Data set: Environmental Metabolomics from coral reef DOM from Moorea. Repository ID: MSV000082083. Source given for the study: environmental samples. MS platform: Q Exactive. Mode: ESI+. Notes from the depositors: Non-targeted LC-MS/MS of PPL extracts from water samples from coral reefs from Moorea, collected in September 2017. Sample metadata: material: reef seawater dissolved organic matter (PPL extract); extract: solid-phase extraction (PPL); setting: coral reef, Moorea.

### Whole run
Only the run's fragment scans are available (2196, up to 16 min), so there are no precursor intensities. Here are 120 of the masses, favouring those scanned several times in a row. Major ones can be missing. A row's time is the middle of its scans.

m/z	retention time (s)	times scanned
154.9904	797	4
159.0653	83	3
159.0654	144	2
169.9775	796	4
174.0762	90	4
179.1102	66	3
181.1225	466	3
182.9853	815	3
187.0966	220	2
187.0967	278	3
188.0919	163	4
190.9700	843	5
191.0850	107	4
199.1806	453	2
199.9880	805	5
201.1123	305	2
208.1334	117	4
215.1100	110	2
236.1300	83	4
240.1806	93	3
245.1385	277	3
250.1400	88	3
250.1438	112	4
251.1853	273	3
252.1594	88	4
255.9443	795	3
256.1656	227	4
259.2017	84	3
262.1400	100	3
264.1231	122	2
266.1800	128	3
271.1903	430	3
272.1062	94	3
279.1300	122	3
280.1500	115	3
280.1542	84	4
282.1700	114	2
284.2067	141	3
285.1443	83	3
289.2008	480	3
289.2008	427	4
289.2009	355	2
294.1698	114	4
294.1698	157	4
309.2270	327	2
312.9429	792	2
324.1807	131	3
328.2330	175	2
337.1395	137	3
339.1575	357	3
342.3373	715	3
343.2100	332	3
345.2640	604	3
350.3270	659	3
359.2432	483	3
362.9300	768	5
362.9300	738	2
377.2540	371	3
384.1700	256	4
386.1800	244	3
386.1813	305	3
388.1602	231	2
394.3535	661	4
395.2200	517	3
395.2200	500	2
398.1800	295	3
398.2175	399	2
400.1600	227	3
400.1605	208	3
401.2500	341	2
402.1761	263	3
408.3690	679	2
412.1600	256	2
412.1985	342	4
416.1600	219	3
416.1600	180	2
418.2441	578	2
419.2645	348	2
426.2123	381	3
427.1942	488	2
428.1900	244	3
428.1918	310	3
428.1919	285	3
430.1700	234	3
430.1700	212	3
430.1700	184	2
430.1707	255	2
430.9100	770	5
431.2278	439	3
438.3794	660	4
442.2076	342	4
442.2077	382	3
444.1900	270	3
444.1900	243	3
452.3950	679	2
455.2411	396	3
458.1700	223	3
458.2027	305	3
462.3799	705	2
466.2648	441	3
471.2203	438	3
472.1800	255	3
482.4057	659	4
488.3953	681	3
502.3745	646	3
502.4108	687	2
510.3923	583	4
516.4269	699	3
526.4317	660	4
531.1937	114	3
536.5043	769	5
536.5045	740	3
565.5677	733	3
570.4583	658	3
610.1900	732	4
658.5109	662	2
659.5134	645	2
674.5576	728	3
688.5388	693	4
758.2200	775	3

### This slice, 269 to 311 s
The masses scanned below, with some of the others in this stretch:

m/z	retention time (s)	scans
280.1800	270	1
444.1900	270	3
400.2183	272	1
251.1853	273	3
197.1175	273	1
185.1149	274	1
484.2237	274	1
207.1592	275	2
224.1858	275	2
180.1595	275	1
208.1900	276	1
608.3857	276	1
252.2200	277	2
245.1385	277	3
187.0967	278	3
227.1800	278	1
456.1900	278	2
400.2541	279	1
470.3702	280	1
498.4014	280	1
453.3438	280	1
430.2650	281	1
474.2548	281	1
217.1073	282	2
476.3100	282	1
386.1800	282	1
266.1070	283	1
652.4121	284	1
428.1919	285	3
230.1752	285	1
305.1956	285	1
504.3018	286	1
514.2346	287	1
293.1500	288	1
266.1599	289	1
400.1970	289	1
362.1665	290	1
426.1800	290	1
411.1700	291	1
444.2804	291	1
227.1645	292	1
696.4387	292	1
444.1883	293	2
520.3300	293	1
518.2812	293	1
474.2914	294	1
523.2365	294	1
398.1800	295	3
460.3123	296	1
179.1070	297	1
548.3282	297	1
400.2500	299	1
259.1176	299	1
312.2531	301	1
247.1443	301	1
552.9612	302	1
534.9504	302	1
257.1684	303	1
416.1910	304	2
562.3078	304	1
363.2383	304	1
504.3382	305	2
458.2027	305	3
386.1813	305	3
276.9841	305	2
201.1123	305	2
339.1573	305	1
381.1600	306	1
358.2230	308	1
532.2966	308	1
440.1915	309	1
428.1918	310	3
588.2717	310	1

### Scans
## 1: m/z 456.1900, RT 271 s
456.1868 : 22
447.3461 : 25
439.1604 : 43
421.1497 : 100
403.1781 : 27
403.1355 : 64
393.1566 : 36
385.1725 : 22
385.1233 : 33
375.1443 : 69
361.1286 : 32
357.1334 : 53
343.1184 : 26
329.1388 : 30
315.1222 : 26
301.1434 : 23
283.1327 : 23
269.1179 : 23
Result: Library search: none. No formula scored well.

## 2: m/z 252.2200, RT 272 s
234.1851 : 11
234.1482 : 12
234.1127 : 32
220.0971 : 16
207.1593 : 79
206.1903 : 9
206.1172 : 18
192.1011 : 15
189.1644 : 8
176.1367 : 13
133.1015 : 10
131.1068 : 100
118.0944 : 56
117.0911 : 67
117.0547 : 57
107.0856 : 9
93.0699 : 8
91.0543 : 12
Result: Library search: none. No formula scored well.

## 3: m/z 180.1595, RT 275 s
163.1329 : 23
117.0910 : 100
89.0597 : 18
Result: [M+NH4]+ of C8H18O3; best candidate, uncertain: Diethylene glycol diethyl ether, CCOCCOCCOCC.
Chance of each structure for C8H18O3 [M+NH4]+:
  Diethylene glycol diethyl ether, CCOCCOCCOCC, p=54%
  2,2-diethoxy-1-methoxypropane, CCOC(C)(COC)OCC, p=11%
  1,1,2-triethoxyethane, CCOCC(OCC)OCC, p=3%
  1,1-diethoxy-2-methoxypropane, CCOC(OCC)C(C)OC, p=3%
  none of these, p=29%
Fragment ions:
  89.0597 C4H9O2+
  117.0910 C6H13O2+
  163.1329 C8H19O3+ loss of NH3

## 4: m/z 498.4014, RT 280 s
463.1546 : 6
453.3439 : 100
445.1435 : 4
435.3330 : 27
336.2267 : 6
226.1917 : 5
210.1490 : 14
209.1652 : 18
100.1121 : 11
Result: Tentative composition C25H56NO8+. The call may need more than this one scan.
Chance of each structure for C25H52O8 [M+NH4]+:
  CCCCCCCCCCCOCCOCCOCCOCCOCCOCCOCCO, p=29%
  none of these, p=71%
Fragment ions:
  210.1490 C12H20NO2+
  435.3330 C23H47O7+
  453.3439 C23H49O8+ loss of C2H7N

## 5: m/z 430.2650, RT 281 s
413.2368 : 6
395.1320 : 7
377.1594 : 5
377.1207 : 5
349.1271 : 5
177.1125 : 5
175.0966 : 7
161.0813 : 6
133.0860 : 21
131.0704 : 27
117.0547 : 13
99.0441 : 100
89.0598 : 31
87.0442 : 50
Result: [M+NH4]+ of C18H36O10; a weak lead is COC(=O)CCOCCOCCOCCOCCOCCOCCOCCO or something close to it.
Chance of each structure for C18H36O10 [M+NH4]+:
  COC(=O)CCOCCOCCOCCOCCOCCOCCOCCO, p=27%
  none of these, p=73%
Fragment ions:
  87.0442 C4H7O2+
  89.0598 C4H9O2+
  99.0441 C5H7O2+
  117.0547 C5H9O3+
  131.0704 C6H11O3+
  133.0860 C6H13O3+
  161.0813 C7H13O4+
  175.0966 C8H15O4+
  177.1125 C8H17O4+

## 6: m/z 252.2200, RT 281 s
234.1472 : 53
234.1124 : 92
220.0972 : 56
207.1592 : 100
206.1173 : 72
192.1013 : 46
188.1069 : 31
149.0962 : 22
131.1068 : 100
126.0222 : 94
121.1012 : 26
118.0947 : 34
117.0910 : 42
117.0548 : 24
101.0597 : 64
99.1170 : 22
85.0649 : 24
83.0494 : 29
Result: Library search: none. No formula scored well.

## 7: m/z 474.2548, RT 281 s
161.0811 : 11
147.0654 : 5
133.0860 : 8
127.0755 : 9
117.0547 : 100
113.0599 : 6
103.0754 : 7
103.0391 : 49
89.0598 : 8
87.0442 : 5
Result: [M+NH4]+ of C19H36O12, probably COC(=O)COCCOCCOCCOCCOCCOCCOCCOCC(=O)O. Likely class: Carboxylic acids and derivatives.
Chance of each structure for C19H36O12 [M+NH4]+:
  COC(=O)COCCOCCOCCOCCOCCOCCOCCOCC(=O)O, p=72%
  none of these, p=28%
Fragment ions:
  87.0442 C4H7O2+
  89.0598 C4H9O2+
  103.0391 C4H7O3+
  103.0754 C5H11O2+
  113.0599 C6H9O2+
  117.0547 C5H9O3+ (*CCOCC(=O)OC)
  127.0755 C7H11O2+
  133.0860 C6H13O3+
  147.0654 C6H11O4+
  161.0811 C7H13O4+ (*CCOCCOCC(=O)OC)

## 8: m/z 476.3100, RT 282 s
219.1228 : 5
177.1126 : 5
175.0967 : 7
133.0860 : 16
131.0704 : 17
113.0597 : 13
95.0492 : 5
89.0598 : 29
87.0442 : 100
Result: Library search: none. No formula scored well. By mass alone: 133.0860 C6H13O3+, 131.0704 C6H11O3+, 113.0597 C6H9O2+, 89.0598 C4H9O2+, 87.0442 C4H7O2+.

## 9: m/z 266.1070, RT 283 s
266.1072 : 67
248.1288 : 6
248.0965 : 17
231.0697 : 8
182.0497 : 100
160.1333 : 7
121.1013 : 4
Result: [M+H]+ of C11H15N5OS, probably CSc1nc(NCC=C(C)CO)c2[nH]cnc2n1.
Chance of each structure for C11H15N5OS [M+H]+:
  CSc1nc(NCC=C(C)CO)c2[nH]cnc2n1, p=78%
  none of these, p=22%
Fragment ions:
  182.0497 C6H8N5S+ (*Nc1nc(SC)nc2nc[nH]c12)
  231.0697 C11H11N4S+ loss of H2O + NH3
  248.0965 C11H14N5S+ loss of H2O
  266.1072 C11H16N5OS+ (precursor)

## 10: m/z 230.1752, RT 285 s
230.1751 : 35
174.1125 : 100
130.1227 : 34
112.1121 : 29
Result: [M+H]+ of C12H23NO3, probably Icaridin, CCC(C)OC(=O)N1CCCCC1CCO.
Chance of each structure for C12H23NO3 [M+H]+:
  Icaridin, CCC(C)OC(=O)N1CCCCC1CCO, p=81%
  none of these, p=19%
Fragment ions:
  112.1121 C7H14N+
  130.1227 C7H16NO+ (*N1CCCCC1CCO)
  174.1125 C8H16NO3+ (*OC(=O)N1CCCCC1CCO)
  230.1751 C12H24NO3+ (precursor)

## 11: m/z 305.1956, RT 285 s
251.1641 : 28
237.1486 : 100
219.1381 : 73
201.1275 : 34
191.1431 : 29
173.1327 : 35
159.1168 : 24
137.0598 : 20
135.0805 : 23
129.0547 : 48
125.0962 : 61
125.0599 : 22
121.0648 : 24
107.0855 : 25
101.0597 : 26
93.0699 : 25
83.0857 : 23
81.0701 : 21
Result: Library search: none. Tentative formulas, best first: C15H29O6+ 0.58. If right, neutral C15H28O6, [M+H]+. If C15H29O6+: fragment formulas: 251.1641 C15H23O3+, 237.1486 C14H21O3+, 219.1381 C14H19O2+, 201.1275 C14H17O+, 191.1431 C13H19O+, 173.1327 C13H17+, 159.1168 C12H15+, 137.0598 C8H9O2+, 135.0805 C9H11O+, 129.0547 C6H9O3+, 125.0962 C8H13O+, 125.0599 C7H9O2+, 121.0648 C8H9O+, 107.0855 C8H11+, 101.0597 C5H9O2+, 93.0699 C7H9+, 83.0857 C6H11+, 81.0701 C6H9+. Mass differences fit 3 H2O to 251.1641.

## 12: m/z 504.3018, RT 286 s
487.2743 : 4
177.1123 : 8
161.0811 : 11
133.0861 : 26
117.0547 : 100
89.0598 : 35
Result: [M+NH4]+ of C21H42O12, probably COC(=O)COCCOCCOCCOCCOCCOCCOCCOCCOCCO. Likely class: Carboxylic acids and derivatives.
Chance of each structure for C21H42O12 [M+NH4]+:
  COC(=O)COCCOCCOCCOCCOCCOCCOCCOCCOCCO, p=78%
  none of these, p=22%
Fragment ions:
  89.0598 C4H9O2+ (*CCOCCO)
  117.0547 C5H9O3+
  133.0861 C6H13O3+ (*CCOCCOCCO)
  161.0811 C7H13O4+
  177.1123 C8H17O4+ (*CCOCCOCCOCCO)
  487.2743 C21H43O12+ loss of NH3

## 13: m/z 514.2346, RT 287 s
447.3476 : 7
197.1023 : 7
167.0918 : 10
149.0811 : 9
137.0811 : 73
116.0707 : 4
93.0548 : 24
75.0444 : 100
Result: Tentative composition C17H40NO16+.
Fragment ions:
  75.0444 C3H7O2+
  93.0548 C3H9O3+
  137.0811 C5H13O4+
  149.0811 C6H13O4+
  167.0918 C6H15O5+
  197.1023 C7H17O6+

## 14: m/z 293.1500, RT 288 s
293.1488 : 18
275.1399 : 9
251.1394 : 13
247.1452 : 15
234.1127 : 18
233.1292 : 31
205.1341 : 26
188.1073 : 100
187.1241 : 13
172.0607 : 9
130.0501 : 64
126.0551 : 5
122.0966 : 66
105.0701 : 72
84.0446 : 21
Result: [M+H]+ of C15H20N2O4, probably 2-acetamido-5-oxo-5-(2-phenylethylamino)pentanoic acid, CC(=O)NC(CCC(=O)NCCc1ccccc1)C(=O)O. Likely class: Carboxylic acids and derivatives.
Chance of each structure for C15H20N2O4 [M+H]+:
  2-acetamido-5-oxo-5-(2-phenylethylamino)pentanoic acid, CC(=O)NC(CCC(=O)NCCc1ccccc1)C(=O)O, p=70%
  none of these, p=30%
Fragment ions:
  84.0446 C4H6NO+
  105.0701 C8H9+ (*CCc1ccccc1)
  122.0966 C8H12N+ (*NCCc1ccccc1)
  126.0551 C6H8NO2+
  130.0501 C5H8NO3+ (*CC(NC(C)=O)C(=O)O)
  172.0607 C7H10NO4+ (*C(=O)CCC(NC(C)=O)C(=O)O)
  187.1241 C12H15N2+
  188.1073 C12H14NO+
  205.1341 C12H17N2O+ loss of C3H4O3
  233.1292 C13H17N2O2+ loss of C2H4O2
  234.1127 C13H16NO3+ (*C(CCC(=O)NCCc1ccccc1)C(=O)O)
  247.1452 C14H19N2O2+ loss of CH2O2
  251.1394 C13H19N2O3+ loss of C2H2O
  275.1399 C15H19N2O3+ loss of H2O
  293.1488 C15H21N2O4+ (precursor)

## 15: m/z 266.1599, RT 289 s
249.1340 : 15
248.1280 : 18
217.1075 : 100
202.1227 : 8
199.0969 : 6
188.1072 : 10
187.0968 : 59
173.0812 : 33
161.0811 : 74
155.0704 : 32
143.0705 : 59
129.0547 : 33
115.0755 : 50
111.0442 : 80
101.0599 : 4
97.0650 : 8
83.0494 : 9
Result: Ion C11H24NO6+, likely [M+NH4]+ of C11H20O6; structure open.
Chance of each structure for C11H20O6 [M+NH4]+:
  6-O-[2-(2-hydroxyethoxy)ethyl] 1-O-methyl hexanedioate, COC(=O)CCCCC(=O)OCCOCCO (in silico), p=15%
  O=C(O)CCCCCC(=O)OCCOCCO (in silico), p=3%
  none of these, p=82%
Fragment ions:
  83.0494 C5H7O+
  97.0650 C6H9O+
  101.0599 C5H9O2+
  111.0442 C6H7O2+
  115.0755 C6H11O2+
  129.0547 C6H9O3+
  143.0705 C7H11O3+
  155.0704 C8H11O3+
  161.0811 C7H13O4+
  173.0812 C8H13O4+
  187.0968 C9H15O4+
  199.0969 C10H15O4+
  217.1075 C10H17O5+
  249.1340 C11H21O6+ loss of NH3

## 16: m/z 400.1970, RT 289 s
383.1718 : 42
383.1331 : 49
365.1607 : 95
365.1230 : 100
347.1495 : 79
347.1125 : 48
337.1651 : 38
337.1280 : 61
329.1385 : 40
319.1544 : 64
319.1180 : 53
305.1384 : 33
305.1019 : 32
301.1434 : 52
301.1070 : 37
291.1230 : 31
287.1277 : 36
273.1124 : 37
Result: Ion C19H30NO8+, likely [M+NH4]+ of C19H26O8; structure open.
Fragment ions:
  273.1124 C16H17O4+
  287.1277 C17H19O4+
  291.1230 C16H19O5+
  301.1070 C17H17O5+
  301.1434 C18H21O4+
  305.1019 C16H17O6+
  305.1384 C17H21O5+
  319.1180 C17H19O6+
  319.1544 C18H23O5+
  329.1385 C19H21O5+
  337.1280 C17H21O7+
  337.1651 C18H25O6+ loss of CH5NO2
  347.1495 C19H23O6+ loss of 2 H2O + NH3
  365.1607 C19H25O7+ loss of H2O + NH3

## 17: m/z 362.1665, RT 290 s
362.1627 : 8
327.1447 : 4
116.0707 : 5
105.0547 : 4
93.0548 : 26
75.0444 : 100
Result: Ion C12H28NO11+, likely [M+NH4]+ of C12H24O11; structure open.
Fragment ions:
  75.0444 C3H7O2+
  93.0548 C3H9O3+
  105.0547 C4H9O3+
  362.1627 C12H28NO11+ (precursor)

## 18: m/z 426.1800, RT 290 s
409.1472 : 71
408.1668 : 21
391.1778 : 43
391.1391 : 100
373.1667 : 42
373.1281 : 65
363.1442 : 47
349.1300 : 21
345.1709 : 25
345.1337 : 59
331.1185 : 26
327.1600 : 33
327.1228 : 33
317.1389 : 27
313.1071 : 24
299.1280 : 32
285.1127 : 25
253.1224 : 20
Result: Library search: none. No formula scored well.

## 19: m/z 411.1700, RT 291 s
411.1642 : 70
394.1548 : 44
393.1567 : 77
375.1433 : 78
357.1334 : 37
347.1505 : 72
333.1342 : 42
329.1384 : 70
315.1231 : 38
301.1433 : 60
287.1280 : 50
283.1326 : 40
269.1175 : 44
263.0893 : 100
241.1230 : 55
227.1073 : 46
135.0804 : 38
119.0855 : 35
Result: Probably not a sample metabolite as such: calcium adduct ion, CaC16H34NO6Cl+.

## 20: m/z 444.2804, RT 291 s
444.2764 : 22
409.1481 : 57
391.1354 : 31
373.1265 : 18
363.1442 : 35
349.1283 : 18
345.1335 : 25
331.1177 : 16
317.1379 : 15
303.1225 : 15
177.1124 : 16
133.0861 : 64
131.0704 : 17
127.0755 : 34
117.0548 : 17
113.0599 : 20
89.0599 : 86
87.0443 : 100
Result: Ion C19H42NO10+, likely [M+NH4]+ of C19H38O10; structure open.

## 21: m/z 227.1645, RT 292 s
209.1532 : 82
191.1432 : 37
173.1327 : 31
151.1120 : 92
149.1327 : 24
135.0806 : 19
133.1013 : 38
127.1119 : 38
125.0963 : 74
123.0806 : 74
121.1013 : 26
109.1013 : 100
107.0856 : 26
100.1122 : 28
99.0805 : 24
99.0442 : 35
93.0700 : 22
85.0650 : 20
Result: Ion C13H23O3+, likely [M+H]+ of C13H22O3; structure open.
Chance of each structure for C13H22O3 [M+H]+:
  6,6-dimethyl-2,5,10-undecanetrione, CC(=O)CCCC(C)(C)C(=O)CCC(C)=O, p=19%
  none of these, p=81%
Fragment ions:
  85.0650 C5H9O+
  93.0700 C7H9+
  99.0442 C5H7O2+
  99.0805 C6H11O+
  107.0856 C8H11+
  109.1013 C8H13+
  121.1013 C9H13+
  123.0806 C8H11O+
  125.0963 C8H13O+
  127.1119 C8H15O+
  133.1013 C10H13+
  149.1327 C11H17+ loss of C2H6O3
  151.1120 C10H15O+ loss of C3H8O2
  173.1327 C13H17+ loss of 3 H2O
  191.1432 C13H19O+ loss of 2 H2O
  209.1532 C13H21O2+ loss of H2O

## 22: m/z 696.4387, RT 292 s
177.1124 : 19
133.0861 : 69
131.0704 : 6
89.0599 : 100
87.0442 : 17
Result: [M+NH4]+ of C30H62O16, probably HO-PEG15-OH, OCCOCCOCCOCCOCCOCCOCCOCCOCCOCCOCCOCCOCCOCCOCCO.
Chance of each structure for C30H62O16 [M+NH4]+:
  HO-PEG15-OH, OCCOCCOCCOCCOCCOCCOCCOCCOCCOCCOCCOCCOCCOCCOCCO, p=89%
  none of these, p=11%
Fragment ions:
  87.0442 C4H7O2+
  89.0599 C4H9O2+ (*CCOCCO)
  131.0704 C6H11O3+
  133.0861 C6H13O3+ (*CCOCCOCCO)
  177.1124 C8H17O4+ (*CCOCCOCCOCCO)

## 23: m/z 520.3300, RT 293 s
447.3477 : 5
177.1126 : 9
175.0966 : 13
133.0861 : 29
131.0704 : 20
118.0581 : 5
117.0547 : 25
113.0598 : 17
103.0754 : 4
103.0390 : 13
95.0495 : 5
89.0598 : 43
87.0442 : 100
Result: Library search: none. Tentative formulas, best first: C26H50NO7S+ 0.27. By mass alone: 133.0861 C6H13O3+, 131.0704 C6H11O3+, 117.0547 C5H9O3+, 113.0598 C6H9O2+, 103.0390 C4H7O3+, 95.0495 C6H7O+, 89.0598 C4H9O2+, 87.0442 C4H7O2+.

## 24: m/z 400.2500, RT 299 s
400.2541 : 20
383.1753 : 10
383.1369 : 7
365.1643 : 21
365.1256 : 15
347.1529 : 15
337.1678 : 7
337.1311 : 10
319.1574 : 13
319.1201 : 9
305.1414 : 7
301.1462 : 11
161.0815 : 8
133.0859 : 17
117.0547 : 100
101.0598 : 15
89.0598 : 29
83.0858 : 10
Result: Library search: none. No formula scored well. By mass alone: 161.0815 C7H13O4+, 133.0859 C6H13O3+, 117.0547 C5H9O3+, 101.0598 C5H9O2+, 89.0598 C4H9O2+, 83.0858 C6H11+.

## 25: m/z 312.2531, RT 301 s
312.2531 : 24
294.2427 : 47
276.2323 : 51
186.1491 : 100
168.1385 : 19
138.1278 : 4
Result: Ion C18H34NO3+, likely [M+H]+ of C18H33NO3; structure open.
Fragment ions:
  138.1278 C9H16N+
  168.1385 C10H18NO+
  186.1491 C10H20NO2+
  276.2323 C18H30NO+ loss of 2 H2O
  294.2427 C18H32NO2+ loss of H2O
  312.2531 C18H34NO3+ (precursor)

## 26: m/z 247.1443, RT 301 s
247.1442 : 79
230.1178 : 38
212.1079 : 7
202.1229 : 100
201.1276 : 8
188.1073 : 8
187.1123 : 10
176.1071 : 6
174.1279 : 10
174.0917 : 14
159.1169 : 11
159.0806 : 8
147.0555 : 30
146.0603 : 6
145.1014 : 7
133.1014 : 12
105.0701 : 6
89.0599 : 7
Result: Composition C14H19N2O2+; not identified further.
Fragment ions:
  105.0701 C8H9+
  133.1014 C10H13+
  145.1014 C11H13+
  146.0603 C9H8NO+
  147.0555 C8H7N2O+
  159.0806 C11H11O+ loss of C3H8N2O
  159.1169 C12H15+ loss of C2H4N2O2
  174.0917 C11H12NO+ loss of C3H7NO
  174.1279 C12H16N+ loss of C2H3NO2
  176.1071 C11H14NO+ loss of C3H5NO
  187.1123 C13H15O+ loss of CH4N2O
  188.1073 C12H14NO+ loss of C2H5NO
  202.1229 C13H16NO+ loss of CH3NO
  212.1079 C14H14NO+ loss of H2O + NH3
  230.1178 C14H16NO2+ loss of NH3
  247.1442 C14H19N2O2+ (precursor)

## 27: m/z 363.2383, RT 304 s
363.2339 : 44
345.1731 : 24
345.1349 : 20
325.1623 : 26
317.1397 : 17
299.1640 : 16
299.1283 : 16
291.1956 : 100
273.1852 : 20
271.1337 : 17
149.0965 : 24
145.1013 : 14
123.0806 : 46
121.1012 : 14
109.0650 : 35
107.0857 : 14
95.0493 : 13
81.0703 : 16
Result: Ion C18H35O7+, likely [M+H]+ of C18H34O7; structure open. This scan alone may not settle the call.
Fragment ions:
  81.0703 C6H9+
  95.0493 C6H7O+
  107.0857 C8H11+
  109.0650 C7H9O+
  121.1012 C9H13+
  123.0806 C8H11O+
  145.1013 C11H13+
  149.0965 C10H13O+
  273.1852 C18H25O2+
  291.1956 C18H27O3+
  363.2339 C18H35O7+ (precursor)

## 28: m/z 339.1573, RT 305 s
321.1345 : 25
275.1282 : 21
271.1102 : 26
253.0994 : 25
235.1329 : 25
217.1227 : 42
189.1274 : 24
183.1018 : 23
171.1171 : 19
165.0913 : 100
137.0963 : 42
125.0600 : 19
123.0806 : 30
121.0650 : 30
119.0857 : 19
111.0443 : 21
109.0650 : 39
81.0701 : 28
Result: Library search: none. Tentative formulas, best first: C19H24NaO4+ 0.14. By mass alone: 171.1171 C13H15+, 165.0913 C10H13O2+, 137.0963 C9H13O+, 125.0600 C7H9O2+, 123.0806 C8H11O+, 121.0650 C8H9O+, 119.0857 C9H11+, 111.0443 C6H7O2+, 109.0650 C7H9O+, 81.0701 C6H9+.

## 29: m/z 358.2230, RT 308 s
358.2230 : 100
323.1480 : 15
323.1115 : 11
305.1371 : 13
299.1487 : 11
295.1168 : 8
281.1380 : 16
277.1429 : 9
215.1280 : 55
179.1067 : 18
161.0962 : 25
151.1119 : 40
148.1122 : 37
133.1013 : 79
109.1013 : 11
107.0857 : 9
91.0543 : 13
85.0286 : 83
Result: [M+H]+ of CAR 11:2;O2, C18H31NO6 (rule-based lipid annotation).
Fragment ions:
  85.0286 C4H5O2+
  91.0543 C7H7+
  107.0857 C8H11+
  109.1013 C8H13+
  133.1013 C10H13+
  148.1122 C10H14N+
  151.1119 C10H15O+
  161.0962 C11H13O+
  179.1067 C11H15O2+
  215.1280 C11H19O4+
  277.1429 C16H21O4+
  281.1380 C15H21O5+
  299.1487 C15H23O6+ loss of C3H9N
  358.2230 C18H32NO6+ (precursor)

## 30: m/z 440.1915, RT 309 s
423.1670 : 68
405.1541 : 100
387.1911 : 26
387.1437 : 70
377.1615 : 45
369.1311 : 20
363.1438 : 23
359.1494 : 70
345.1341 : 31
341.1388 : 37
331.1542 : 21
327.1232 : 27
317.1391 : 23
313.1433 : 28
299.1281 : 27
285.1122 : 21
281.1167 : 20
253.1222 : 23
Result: Ion C21H30NO9+, likely [M+NH4]+ of C21H26O9; structure open.
Fragment ions:
  281.1167 C18H17O3+
  299.1281 C18H19O4+
  313.1433 C19H21O4+
  317.1391 C18H21O5+
  327.1232 C19H19O5+
  331.1542 C19H23O5+
  341.1388 C20H21O5+
  345.1341 C19H21O6+
  359.1494 C20H23O6+
  363.1438 C19H23O7+ loss of C2H7NO2
  387.1437 C21H23O7+ loss of 2 H2O + NH3
  405.1541 C21H25O8+ loss of H2O + NH3

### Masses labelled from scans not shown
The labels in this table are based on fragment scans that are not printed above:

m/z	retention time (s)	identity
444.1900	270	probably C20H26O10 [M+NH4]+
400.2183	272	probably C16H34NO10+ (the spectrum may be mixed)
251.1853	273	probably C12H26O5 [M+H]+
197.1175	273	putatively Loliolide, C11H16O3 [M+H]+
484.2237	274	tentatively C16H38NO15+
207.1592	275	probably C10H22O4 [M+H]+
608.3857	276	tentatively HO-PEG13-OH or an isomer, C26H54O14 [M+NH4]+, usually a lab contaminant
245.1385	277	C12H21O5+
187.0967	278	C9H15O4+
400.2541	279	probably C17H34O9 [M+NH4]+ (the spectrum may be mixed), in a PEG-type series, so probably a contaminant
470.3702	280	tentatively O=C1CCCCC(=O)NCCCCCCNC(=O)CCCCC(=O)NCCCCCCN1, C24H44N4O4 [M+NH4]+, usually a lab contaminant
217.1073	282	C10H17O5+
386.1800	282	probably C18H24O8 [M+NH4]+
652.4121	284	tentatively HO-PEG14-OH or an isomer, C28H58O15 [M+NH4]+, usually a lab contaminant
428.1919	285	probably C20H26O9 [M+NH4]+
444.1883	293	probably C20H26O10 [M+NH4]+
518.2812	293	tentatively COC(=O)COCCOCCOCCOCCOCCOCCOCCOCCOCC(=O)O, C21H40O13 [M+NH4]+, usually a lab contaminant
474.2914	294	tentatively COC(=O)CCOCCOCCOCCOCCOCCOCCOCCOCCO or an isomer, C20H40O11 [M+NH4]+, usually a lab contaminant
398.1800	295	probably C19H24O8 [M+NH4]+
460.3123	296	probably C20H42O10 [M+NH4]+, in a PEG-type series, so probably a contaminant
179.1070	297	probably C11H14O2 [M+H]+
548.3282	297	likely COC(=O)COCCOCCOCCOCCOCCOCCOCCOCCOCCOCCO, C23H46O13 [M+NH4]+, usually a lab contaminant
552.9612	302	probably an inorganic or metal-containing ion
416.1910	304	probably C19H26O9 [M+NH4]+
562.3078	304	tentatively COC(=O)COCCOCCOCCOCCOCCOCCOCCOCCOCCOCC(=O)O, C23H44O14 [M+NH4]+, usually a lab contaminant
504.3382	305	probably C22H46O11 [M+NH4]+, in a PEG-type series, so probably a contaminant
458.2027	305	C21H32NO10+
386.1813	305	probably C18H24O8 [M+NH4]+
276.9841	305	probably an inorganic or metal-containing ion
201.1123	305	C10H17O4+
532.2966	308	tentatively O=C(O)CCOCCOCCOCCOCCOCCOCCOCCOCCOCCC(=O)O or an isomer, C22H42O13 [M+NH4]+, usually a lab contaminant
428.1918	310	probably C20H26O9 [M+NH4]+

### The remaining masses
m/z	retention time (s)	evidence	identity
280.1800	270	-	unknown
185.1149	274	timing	probably [M+Na]+ of the molecule that gives 180.1595 (tentatively Diethylene glycol diethyl ether), usually a lab contaminant
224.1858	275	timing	probably [M+NH4]+ of the molecule that gives 207.1592 (C10H22O4)
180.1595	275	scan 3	tentatively Diethylene glycol diethyl ether, C8H18O3 [M+NH4]+, usually a lab contaminant
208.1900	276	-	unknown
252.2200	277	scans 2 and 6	unknown
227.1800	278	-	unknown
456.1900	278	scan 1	unknown
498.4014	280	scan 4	tentatively C25H56NO8+
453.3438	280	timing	probably [M+H]+ of the molecule that gives 470.3702 (tentatively O=C1CCCCC(=O)NCCCCCCNC(=O)CCCCC(=O)NCCCCCCN1), usually a lab contaminant
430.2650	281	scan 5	tentatively COC(=O)CCOCCOCCOCCOCCOCCOCCOCCO or an isomer, C18H36O10 [M+NH4]+, usually a lab contaminant
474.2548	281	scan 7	likely COC(=O)COCCOCCOCCOCCOCCOCCOCCOCC(=O)O, C19H36O12 [M+NH4]+, usually a lab contaminant
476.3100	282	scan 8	unknown
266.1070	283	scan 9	likely CSc1nc(NCC=C(C)CO)c2[nH]cnc2n1, C11H15N5OS [M+H]+
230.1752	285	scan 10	likely Icaridin, C12H23NO3 [M+H]+
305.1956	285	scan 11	unknown
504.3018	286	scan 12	likely COC(=O)COCCOCCOCCOCCOCCOCCOCCOCCOCCO, C21H42O12 [M+NH4]+, usually a lab contaminant
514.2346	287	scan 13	tentatively C17H40NO16+
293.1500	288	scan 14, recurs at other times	likely 2-acetamido-5-oxo-5-(2-phenylethylamino)pentanoic acid, C15H20N2O4 [M+H]+ (perhaps background, or a peak's tail)
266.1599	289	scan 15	probably C11H20O6 [M+NH4]+
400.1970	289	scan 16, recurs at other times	probably C19H26O8 [M+NH4]+ (perhaps background, or a peak's tail)
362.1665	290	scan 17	probably C12H24O11 [M+NH4]+
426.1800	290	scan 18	unknown
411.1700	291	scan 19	probably a calcium adduct ion
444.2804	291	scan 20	probably C19H38O10 [M+NH4]+, in a PEG-type series, so probably a contaminant
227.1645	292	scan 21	probably C13H22O3 [M+H]+
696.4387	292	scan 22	likely HO-PEG15-OH, C30H62O16 [M+NH4]+, usually a lab contaminant
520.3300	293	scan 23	unknown
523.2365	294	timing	probably [M+Na]+ of the molecule that gives 518.2812 (tentatively COC(=O)COCCOCCOCCOCCOCCOCCOCCOCCOCC(=O)O), usually a lab contaminant
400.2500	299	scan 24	unknown
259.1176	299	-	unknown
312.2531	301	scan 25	probably C18H33NO3 [M+H]+
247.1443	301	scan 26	C14H19N2O2+
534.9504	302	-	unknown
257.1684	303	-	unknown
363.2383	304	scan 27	probably C18H34O7 [M+H]+
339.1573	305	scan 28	unknown
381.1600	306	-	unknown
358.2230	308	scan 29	CAR 11:2;O2, C18H31NO6 [M+H]+
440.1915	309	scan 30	probably C21H26O9 [M+NH4]+
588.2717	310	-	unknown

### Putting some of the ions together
- At 275 s, 2 masses probably come from one molecule, C10H22O4: 207.1592 [M+H]+ and 224.1858 [M+NH4]+.
- At 275 s, 2 masses probably come from one molecule, tentatively Diethylene glycol diethyl ether (C8H18O3), usually a lab contaminant: 180.1595 [M+NH4]+ and 185.1149 [M+Na]+.
- At 280 s, 2 masses probably come from one molecule, tentatively O=C1CCCCC(=O)NCCCCCCNC(=O)CCCCC(=O)NCCCCCCN1 (C24H44N4O4), usually a lab contaminant: 470.3702 [M+NH4]+ and 453.3438 [M+H]+.
- At 293 s, 2 masses probably come from one molecule, tentatively COC(=O)COCCOCCOCCOCCOCCOCCOCCOCCOCC(=O)O (C21H40O13), usually a lab contaminant: 518.2812 [M+NH4]+ and 523.2365 [M+Na]+.